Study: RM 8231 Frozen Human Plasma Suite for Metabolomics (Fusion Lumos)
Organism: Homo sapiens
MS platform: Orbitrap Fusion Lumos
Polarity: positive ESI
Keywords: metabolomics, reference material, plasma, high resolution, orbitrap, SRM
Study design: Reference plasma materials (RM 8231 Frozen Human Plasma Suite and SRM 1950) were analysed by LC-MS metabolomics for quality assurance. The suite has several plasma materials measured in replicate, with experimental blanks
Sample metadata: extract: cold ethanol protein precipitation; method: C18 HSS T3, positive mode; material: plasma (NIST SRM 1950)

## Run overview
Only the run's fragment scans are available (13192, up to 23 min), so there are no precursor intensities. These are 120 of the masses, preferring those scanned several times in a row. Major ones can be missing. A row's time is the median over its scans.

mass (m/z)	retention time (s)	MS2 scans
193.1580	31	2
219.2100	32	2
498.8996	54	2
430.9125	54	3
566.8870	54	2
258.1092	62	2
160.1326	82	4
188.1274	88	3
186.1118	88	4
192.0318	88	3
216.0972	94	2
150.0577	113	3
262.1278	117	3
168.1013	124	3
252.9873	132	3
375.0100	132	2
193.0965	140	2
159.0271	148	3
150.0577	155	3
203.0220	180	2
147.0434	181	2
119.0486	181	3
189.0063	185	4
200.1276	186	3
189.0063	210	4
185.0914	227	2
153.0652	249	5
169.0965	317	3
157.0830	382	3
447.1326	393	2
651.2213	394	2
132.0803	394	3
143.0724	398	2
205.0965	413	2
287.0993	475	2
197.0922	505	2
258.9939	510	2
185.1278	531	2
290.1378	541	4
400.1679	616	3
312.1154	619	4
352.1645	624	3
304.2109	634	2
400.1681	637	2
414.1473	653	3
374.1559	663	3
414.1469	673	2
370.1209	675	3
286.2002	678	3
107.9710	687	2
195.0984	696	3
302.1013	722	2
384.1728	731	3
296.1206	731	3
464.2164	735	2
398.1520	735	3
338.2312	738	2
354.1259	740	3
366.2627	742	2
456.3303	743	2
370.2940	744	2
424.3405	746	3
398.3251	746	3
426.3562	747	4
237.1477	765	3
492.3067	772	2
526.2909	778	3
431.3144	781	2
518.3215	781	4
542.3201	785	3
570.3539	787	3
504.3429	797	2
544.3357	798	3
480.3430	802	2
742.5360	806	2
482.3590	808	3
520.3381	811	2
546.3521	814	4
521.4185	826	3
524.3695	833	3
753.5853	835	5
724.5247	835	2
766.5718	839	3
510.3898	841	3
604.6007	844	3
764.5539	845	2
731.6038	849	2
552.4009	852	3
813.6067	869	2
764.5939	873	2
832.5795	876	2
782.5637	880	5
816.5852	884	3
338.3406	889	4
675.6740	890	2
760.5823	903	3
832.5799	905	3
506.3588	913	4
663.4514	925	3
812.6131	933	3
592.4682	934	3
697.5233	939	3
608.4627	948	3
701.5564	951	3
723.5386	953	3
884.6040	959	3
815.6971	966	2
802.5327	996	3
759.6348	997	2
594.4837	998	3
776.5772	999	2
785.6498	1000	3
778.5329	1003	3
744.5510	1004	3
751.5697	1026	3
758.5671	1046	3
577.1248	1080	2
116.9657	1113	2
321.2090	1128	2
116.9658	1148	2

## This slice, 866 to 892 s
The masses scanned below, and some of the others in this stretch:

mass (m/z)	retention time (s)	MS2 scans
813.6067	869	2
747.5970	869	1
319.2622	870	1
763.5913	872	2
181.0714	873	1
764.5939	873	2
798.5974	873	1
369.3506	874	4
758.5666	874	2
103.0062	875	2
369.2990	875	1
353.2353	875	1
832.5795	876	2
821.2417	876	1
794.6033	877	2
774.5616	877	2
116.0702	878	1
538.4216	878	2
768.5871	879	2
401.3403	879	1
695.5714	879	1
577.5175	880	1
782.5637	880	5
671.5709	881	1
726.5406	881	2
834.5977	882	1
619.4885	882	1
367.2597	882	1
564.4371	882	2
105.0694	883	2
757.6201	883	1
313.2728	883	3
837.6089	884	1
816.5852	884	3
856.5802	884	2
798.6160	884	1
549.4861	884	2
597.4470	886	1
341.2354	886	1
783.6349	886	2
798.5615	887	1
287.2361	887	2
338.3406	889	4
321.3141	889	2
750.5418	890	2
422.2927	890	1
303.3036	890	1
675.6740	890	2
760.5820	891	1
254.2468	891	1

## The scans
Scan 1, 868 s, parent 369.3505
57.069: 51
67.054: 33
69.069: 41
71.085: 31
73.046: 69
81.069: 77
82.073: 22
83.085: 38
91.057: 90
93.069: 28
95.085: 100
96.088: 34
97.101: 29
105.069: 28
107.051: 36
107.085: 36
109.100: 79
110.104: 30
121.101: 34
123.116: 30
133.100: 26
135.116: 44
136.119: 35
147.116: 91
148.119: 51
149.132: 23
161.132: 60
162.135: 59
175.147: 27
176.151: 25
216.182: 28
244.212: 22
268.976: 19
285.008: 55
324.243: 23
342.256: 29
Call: Composition C27H45+; not identified further. This scan alone may not settle the call.
Peaks: m/z 57.069 C4H9+ | m/z 67.054 C5H7+ | m/z 69.069 C5H9+ | m/z 71.085 C5H11+ | m/z 81.069 C6H9+ | m/z 83.085 C6H11+ | m/z 93.069 C7H9+ | m/z 95.085 C7H11+ | m/z 97.101 C7H13+ | m/z 105.069 C8H9+ | m/z 107.085 C8H11+ | m/z 109.100 C8H13+ | m/z 121.101 C9H13+ | m/z 123.116 C9H15+ | m/z 133.100 C10H13+ | m/z 135.116 C10H15+ | m/z 147.116 C11H15+ | m/z 149.132 C11H17+ | m/z 161.132 C12H17+ | m/z 175.147 C13H19+
Chance of each structure: Cholesterol, CC(C)CCCC(C)C1CCC2C3CC=C4CC(O)CCC4(C)C3CCC12C as [M+H-H2O]+: 4% | Cholestan-3-One, CC(C)CCCC(C)C1CCC2C3CCC4CC(=O)CCC4(C)C3CCC12C as [M+H-H2O]+: 3% | 9,10-seco-5,7,10(19)-cholestatriene, C=C1CCCCC1=CC=C1CCCC2(C)C1CCC2C(C)CCCC(C)C as [M+H]+: 3% | something else: 90%

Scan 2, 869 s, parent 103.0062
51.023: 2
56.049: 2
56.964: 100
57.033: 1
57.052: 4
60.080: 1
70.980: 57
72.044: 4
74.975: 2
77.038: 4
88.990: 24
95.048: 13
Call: Probably not a sample metabolite as such: calcium adduct ion, CaC2H7O2+.

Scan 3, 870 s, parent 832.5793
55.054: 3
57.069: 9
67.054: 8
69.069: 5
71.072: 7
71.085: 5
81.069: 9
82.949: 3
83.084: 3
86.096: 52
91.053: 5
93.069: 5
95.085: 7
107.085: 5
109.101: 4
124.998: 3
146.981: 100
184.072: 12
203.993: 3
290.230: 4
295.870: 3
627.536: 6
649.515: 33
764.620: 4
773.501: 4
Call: Likely formula C46H84NO8P ([M+Na]+, ion C46H84NNaO8P+). Class: Glycerophospholipids.
Peaks: m/z 57.069 C4H9+ | m/z 67.054 C5H7+ | m/z 69.069 C5H9+ | m/z 71.085 C5H11+ | m/z 81.069 C6H9+ | m/z 86.096 C5H12N+ | m/z 91.053 C7H7+ | m/z 93.069 C7H9+ | m/z 95.085 C7H11+ | m/z 107.085 C8H11+ | m/z 109.101 C8H13+ | m/z 146.981 C2H5NaO4P+ | m/z 649.515 C43H69O4+

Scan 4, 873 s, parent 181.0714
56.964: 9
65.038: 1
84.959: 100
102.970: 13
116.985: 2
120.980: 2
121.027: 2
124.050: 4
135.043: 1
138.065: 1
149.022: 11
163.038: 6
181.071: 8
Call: Ion formula probably C7H9N4O2+. This scan alone may not settle the call. Some main peaks are unassigned, so the spectrum may be mixed.

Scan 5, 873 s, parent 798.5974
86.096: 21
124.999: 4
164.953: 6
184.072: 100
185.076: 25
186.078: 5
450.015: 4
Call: Ion formula probably C45H85NO8P+. Class: Glycerophospholipids.
Peaks: m/z 86.096 C5H12N+ | m/z 124.999 C2H6O4P+ | m/z 184.072 C5H15NO4P+

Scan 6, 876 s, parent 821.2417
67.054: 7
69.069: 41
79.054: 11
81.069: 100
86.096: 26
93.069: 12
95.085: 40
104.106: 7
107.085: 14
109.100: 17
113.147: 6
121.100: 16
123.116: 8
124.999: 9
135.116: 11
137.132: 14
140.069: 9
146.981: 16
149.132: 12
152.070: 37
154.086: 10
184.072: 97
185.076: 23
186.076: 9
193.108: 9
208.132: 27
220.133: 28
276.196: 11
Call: Small ions: 152.070 C8H10NO2+, 149.132 C11H17+, 140.069 C7H10NO2+, 137.132 C10H17+, 135.116 C10H15+, 123.116 C9H15+, 121.100 C9H13+, 109.100 C8H13+, 107.085 C8H11+, 104.106 C5H14NO+, 95.085 C7H11+, 93.069 C7H9+, 86.096 C5H12N+, 81.069 C6H9+, 79.054 C6H7+, 69.069 C5H9+, 67.054 C5H7+.

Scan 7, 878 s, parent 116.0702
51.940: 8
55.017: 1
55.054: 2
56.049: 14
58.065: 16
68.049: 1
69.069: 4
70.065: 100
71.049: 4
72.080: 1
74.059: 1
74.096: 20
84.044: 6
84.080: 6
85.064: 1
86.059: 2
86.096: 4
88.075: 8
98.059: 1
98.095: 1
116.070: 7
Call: [M+H]+ of C5H9NO2; best candidate, uncertain: Proline, O=C(O)C1CCCN1. Class: Carboxylic acids and derivatives.
Peaks: m/z 56.049 C3H6N+ | m/z 58.065 C3H8N+ | m/z 70.065 C4H8N+ | m/z 71.049 C4H7O+ | m/z 84.044 C4H6NO+ | m/z 88.075 C4H10NO+ | m/z 116.070 C5H10NO2+ precursor
Chance of each structure for C5H9NO2 [M+H]+: Proline, O=C(O)C1CCCN1: 68% | something else: 32%

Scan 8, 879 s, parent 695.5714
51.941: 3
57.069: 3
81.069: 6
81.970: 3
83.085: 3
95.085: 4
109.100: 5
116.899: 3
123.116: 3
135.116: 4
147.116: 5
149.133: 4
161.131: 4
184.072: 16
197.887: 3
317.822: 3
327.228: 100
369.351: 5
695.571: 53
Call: Probably CE 20:4, C47H76O2, as [M+Na]+.
Peaks: m/z 81.069 C6H9+ | m/z 109.100 C8H13+ | m/z 147.116 C11H15+ | m/z 161.131 C12H17+ | m/z 327.228 C20H32NaO2+ | m/z 695.571 C47H76NaO2+ precursor

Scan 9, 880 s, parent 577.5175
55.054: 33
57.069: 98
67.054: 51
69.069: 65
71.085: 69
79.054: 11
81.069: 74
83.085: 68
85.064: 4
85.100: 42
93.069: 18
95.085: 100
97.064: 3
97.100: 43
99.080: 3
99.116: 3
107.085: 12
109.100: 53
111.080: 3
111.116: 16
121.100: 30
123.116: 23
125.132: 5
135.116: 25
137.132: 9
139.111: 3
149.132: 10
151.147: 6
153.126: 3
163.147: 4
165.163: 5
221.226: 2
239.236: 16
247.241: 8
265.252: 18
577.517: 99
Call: Ion formula probably C37H69O4+.
Peaks: m/z 55.054 C4H7+ | m/z 57.069 C4H9+ | m/z 67.054 C5H7+ | m/z 69.069 C5H9+ | m/z 71.085 C5H11+ | m/z 79.054 C6H7+ | m/z 81.069 C6H9+ | m/z 83.085 C6H11+ | m/z 85.100 C6H13+ | m/z 93.069 C7H9+ | m/z 95.085 C7H11+ | m/z 97.100 C7H13+ | m/z 107.085 C8H11+ | m/z 109.100 C8H13+ | m/z 111.116 C8H15+ | m/z 121.100 C9H13+ | m/z 123.116 C9H15+ | m/z 125.132 C9H17+ | m/z 135.116 C10H15+ | m/z 137.132 C10H17+ | m/z 149.132 C11H17+ | m/z 151.147 C11H19+ | m/z 165.163 C12H21+ | m/z 239.236 C16H31O+ | m/z 247.241 C18H31+ | m/z 265.252 C18H33O+ | m/z 577.517 C37H69O4+ precursor

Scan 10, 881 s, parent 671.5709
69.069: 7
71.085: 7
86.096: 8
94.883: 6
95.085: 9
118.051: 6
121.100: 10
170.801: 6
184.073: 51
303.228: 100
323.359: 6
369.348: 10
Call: Small ions: 121.100 C9H13+, 95.085 C7H11+, 86.096 C5H12N+, 71.085 C5H11+, 69.069 C5H9+.

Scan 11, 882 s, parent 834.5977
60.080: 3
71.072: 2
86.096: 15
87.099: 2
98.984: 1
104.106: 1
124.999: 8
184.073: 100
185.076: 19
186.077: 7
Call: [M+H]+ of PC 40:6, C48H84NO8P (rule-based lipid annotation). Sum composition; the individual chains are not resolved.
Peaks: m/z 86.096 C5H12N+ | m/z 124.999 C2H6O4P+ | m/z 184.073 C5H15NO4P+

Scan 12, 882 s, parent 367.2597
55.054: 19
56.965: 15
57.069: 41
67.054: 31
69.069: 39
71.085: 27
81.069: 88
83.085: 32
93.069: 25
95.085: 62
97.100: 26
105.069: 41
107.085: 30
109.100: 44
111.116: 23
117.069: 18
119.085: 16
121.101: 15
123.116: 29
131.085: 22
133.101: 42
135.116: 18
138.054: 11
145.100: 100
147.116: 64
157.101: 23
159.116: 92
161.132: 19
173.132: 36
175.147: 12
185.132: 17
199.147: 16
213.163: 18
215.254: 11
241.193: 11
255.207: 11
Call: Small ions: 173.132 C13H17+, 159.116 C12H15+, 147.116 C11H15+, 145.100 C11H13+, 138.054 C7H8NO2+, 135.116 C10H15+, 133.101 C10H13+, 131.085 C10H11+, 123.116 C9H15+, 121.101 C9H13+, 119.085 C9H11+, 117.069 C9H9+, 111.116 C8H15+, 109.100 C8H13+, 107.085 C8H11+, 105.069 C8H9+, 97.100 C7H13+, 95.085 C7H11+, 93.069 C7H9+, 83.085 C6H11+, 81.069 C6H9+, 71.085 C5H11+, 69.069 C5H9+, 67.054 C5H7+, 57.069 C4H9+, 55.054 C4H7+. Candidate ion formulas, none certain: C18H40O5P+, score 0.16.

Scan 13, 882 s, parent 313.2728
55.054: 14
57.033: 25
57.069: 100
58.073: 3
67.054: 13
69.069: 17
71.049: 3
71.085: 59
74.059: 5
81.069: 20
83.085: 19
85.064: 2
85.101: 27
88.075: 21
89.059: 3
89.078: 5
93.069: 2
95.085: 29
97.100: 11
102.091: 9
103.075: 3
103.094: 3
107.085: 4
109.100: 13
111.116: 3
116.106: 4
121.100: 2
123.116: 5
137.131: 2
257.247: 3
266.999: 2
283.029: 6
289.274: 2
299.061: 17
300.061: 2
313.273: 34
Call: Probably MG 16:0, C19H38O4, as [M+H-H2O]+.
Peaks: m/z 55.054 C4H7+ | m/z 57.033 C3H5O+ | m/z 57.069 C4H9+ | m/z 67.054 C5H7+ | m/z 69.069 C5H9+ | m/z 71.085 C5H11+ | m/z 81.069 C6H9+ | m/z 83.085 C6H11+ | m/z 85.101 C6H13+ | m/z 95.085 C7H11+ | m/z 97.100 C7H13+ | m/z 109.100 C8H13+ | m/z 123.116 C9H15+ | m/z 313.273 C19H37O3+ precursor

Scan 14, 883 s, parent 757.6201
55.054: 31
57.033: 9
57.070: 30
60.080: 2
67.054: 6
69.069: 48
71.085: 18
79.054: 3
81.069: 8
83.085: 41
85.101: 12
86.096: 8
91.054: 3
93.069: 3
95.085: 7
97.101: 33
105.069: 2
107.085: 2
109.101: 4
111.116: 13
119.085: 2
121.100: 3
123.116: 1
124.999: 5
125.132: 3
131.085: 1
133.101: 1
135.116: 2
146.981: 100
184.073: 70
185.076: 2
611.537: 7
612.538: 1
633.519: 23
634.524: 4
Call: Ion formula probably C43H86N2O6P+.
Peaks: m/z 55.054 C4H7+ | m/z 57.033 C3H5O+ | m/z 57.070 C4H9+ | m/z 67.054 C5H7+ | m/z 69.069 C5H9+ | m/z 71.085 C5H11+ | m/z 81.069 C6H9+ | m/z 83.085 C6H11+ | m/z 85.101 C6H13+ | m/z 86.096 C5H12N+ | m/z 95.085 C7H11+ | m/z 97.101 C7H13+ | m/z 111.116 C8H15+ | m/z 124.999 C2H6O4P+ | m/z 184.073 C5H15NO4P+ | m/z 633.519 C36H74O6P+

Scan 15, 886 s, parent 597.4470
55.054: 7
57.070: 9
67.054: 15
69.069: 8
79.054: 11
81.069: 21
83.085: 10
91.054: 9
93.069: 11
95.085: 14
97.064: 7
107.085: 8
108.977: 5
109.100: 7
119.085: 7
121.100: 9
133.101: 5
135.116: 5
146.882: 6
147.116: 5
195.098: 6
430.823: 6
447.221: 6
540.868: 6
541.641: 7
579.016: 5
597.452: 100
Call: Small ions: 147.116 C11H15+, 135.116 C10H15+, 133.101 C10H13+, 121.100 C9H13+, 119.085 C9H11+, 109.100 C8H13+, 107.085 C8H11+, 97.064 C6H9O+, 95.085 C7H11+, 93.069 C7H9+, 91.054 C7H7+, 83.085 C6H11+, 81.069 C6H9+, 79.054 C6H7+, 69.069 C5H9+, 67.054 C5H7+, 57.070 C4H9+, 55.054 C4H7+. Candidate ion formulas, none certain: C31H66O8P+, score 0.38. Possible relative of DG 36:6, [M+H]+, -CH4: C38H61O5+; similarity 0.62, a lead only.

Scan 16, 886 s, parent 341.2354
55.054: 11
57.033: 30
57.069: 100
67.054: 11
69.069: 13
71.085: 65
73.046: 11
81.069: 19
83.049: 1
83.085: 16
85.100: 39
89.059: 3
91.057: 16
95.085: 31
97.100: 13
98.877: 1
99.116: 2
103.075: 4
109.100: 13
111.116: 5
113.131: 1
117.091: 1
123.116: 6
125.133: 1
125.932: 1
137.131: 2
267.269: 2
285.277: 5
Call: Small ions: 123.116 C9H15+, 111.116 C8H15+, 109.100 C8H13+, 97.100 C7H13+, 95.085 C7H11+, 85.100 C6H13+, 83.085 C6H11+, 81.069 C6H9+, 71.085 C5H11+, 69.069 C5H9+, 67.054 C5H7+, 57.069 C4H9+, 57.033 C3H5O+, 55.054 C4H7+. Candidate ion formulas, none certain: C17H33N4OS+, score 0.20.

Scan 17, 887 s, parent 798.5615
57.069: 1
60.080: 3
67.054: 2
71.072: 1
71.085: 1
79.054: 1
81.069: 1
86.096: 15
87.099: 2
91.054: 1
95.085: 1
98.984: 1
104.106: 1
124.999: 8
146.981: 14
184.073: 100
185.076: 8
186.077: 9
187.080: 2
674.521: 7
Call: Probably PC 36:4;O, C44H80NO9P, as [M+H]+. This scan alone may not settle the call.
Peaks: m/z 86.096 C5H12N+ | m/z 124.999 C2H6O4P+ | m/z 184.073 C5H15NO4P+ | m/z 674.521 C41H73NO4P+

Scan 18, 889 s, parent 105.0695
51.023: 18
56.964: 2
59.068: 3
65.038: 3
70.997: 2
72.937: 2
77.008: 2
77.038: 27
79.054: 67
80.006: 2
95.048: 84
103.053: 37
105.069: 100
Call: Composition C8H9+; not identified further.

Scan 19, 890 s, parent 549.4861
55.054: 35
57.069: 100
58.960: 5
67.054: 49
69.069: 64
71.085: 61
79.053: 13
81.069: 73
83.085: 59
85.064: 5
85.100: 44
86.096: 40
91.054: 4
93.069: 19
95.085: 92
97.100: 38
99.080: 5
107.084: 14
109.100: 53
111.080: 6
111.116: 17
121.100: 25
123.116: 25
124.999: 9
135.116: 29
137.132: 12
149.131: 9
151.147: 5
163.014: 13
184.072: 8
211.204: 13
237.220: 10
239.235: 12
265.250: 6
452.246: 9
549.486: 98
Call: Small ions: 151.147 C11H19+, 149.131 C11H17+, 137.132 C10H17+, 135.116 C10H15+, 123.116 C9H15+, 121.100 C9H13+, 111.116 C8H15+, 111.080 C7H11O+, 109.100 C8H13+, 107.084 C8H11+, 99.080 C6H11O+, 97.100 C7H13+, 95.085 C7H11+, 93.069 C7H9+, 86.096 C5H12N+, 85.100 C6H13+, 85.064 C5H9O+, 83.085 C6H11+, 81.069 C6H9+, 79.053 C6H7+, 71.085 C5H11+, 69.069 C5H9+, 67.054 C5H7+, 57.069 C4H9+, 55.054 C4H7+.

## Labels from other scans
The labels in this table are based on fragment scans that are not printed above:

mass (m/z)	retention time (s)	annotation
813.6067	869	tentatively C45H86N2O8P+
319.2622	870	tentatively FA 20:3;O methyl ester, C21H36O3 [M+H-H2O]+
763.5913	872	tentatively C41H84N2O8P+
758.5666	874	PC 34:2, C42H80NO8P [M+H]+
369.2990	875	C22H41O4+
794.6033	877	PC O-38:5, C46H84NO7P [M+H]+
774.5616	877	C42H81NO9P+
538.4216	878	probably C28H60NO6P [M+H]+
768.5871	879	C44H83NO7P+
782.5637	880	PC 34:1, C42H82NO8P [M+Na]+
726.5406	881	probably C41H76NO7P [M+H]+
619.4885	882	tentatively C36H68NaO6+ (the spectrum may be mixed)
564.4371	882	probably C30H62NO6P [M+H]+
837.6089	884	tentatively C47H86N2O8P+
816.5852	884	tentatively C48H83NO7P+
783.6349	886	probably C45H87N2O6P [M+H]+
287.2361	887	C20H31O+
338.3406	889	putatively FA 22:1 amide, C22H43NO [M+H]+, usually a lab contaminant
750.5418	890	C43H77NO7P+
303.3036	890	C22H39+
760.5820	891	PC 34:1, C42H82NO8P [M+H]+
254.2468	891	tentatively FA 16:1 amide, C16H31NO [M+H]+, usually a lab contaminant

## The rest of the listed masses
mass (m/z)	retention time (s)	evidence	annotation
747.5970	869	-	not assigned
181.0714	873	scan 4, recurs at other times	tentatively C7H9N4O2+ (the spectrum may be mixed) (perhaps background, or a peak's tail)
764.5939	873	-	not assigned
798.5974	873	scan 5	tentatively C45H85NO8P+
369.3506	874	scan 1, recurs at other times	probably C27H45+ (perhaps background, or a peak's tail)
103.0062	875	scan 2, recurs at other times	probably a calcium adduct ion (perhaps background, or a peak's tail)
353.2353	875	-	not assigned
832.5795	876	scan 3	probably C46H84NO8P [M+Na]+
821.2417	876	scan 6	not assigned
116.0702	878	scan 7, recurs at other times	tentatively Proline, C5H9NO2 [M+H]+ (perhaps background, or a peak's tail)
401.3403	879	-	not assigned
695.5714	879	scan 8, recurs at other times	likely CE 20:4, C47H76O2 [M+Na]+ (perhaps background, or a peak's tail)
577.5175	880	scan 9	tentatively C37H69O4+
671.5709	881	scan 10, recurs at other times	not assigned (perhaps background, or a peak's tail)
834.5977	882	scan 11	PC 40:6, C48H84NO8P [M+H]+
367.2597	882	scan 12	not assigned
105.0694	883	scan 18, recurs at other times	probably C8H9+ (perhaps background, or a peak's tail)
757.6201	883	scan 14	tentatively C43H86N2O6P+
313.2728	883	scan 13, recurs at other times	likely MG 16:0, C19H38O4 [M+H-H2O]+ (perhaps background, or a peak's tail)
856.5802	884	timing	probably [M+Na]+ of the molecule that gives 834.5977 (PC 40:6)
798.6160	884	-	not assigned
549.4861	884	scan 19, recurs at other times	not assigned (perhaps background, or a peak's tail)
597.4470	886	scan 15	not assigned
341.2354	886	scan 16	not assigned
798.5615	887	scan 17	likely PC 36:4;O, C44H80NO9P [M+H]+
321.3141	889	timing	probably [M+H-NH3]+ of the molecule that gives 338.3406 (putatively FA 22:1 amide), usually a lab contaminant
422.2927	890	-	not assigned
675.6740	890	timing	probably [2M+H]+ of the molecule that gives 338.3406 (putatively FA 22:1 amide), usually a lab contaminant

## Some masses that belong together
- At 882 s, 2 masses probably come from one molecule, PC 40:6 (C48H84NO8P): 834.5977 [M+H]+ and 856.5802 [M+Na]+.
- At 889 s, 3 masses probably come from one molecule, putatively FA 22:1 amide (C22H43NO), usually a lab contaminant: 338.3406 [M+H]+, 675.6740 [2M+H]+ and 321.3141 [M+H-NH3]+.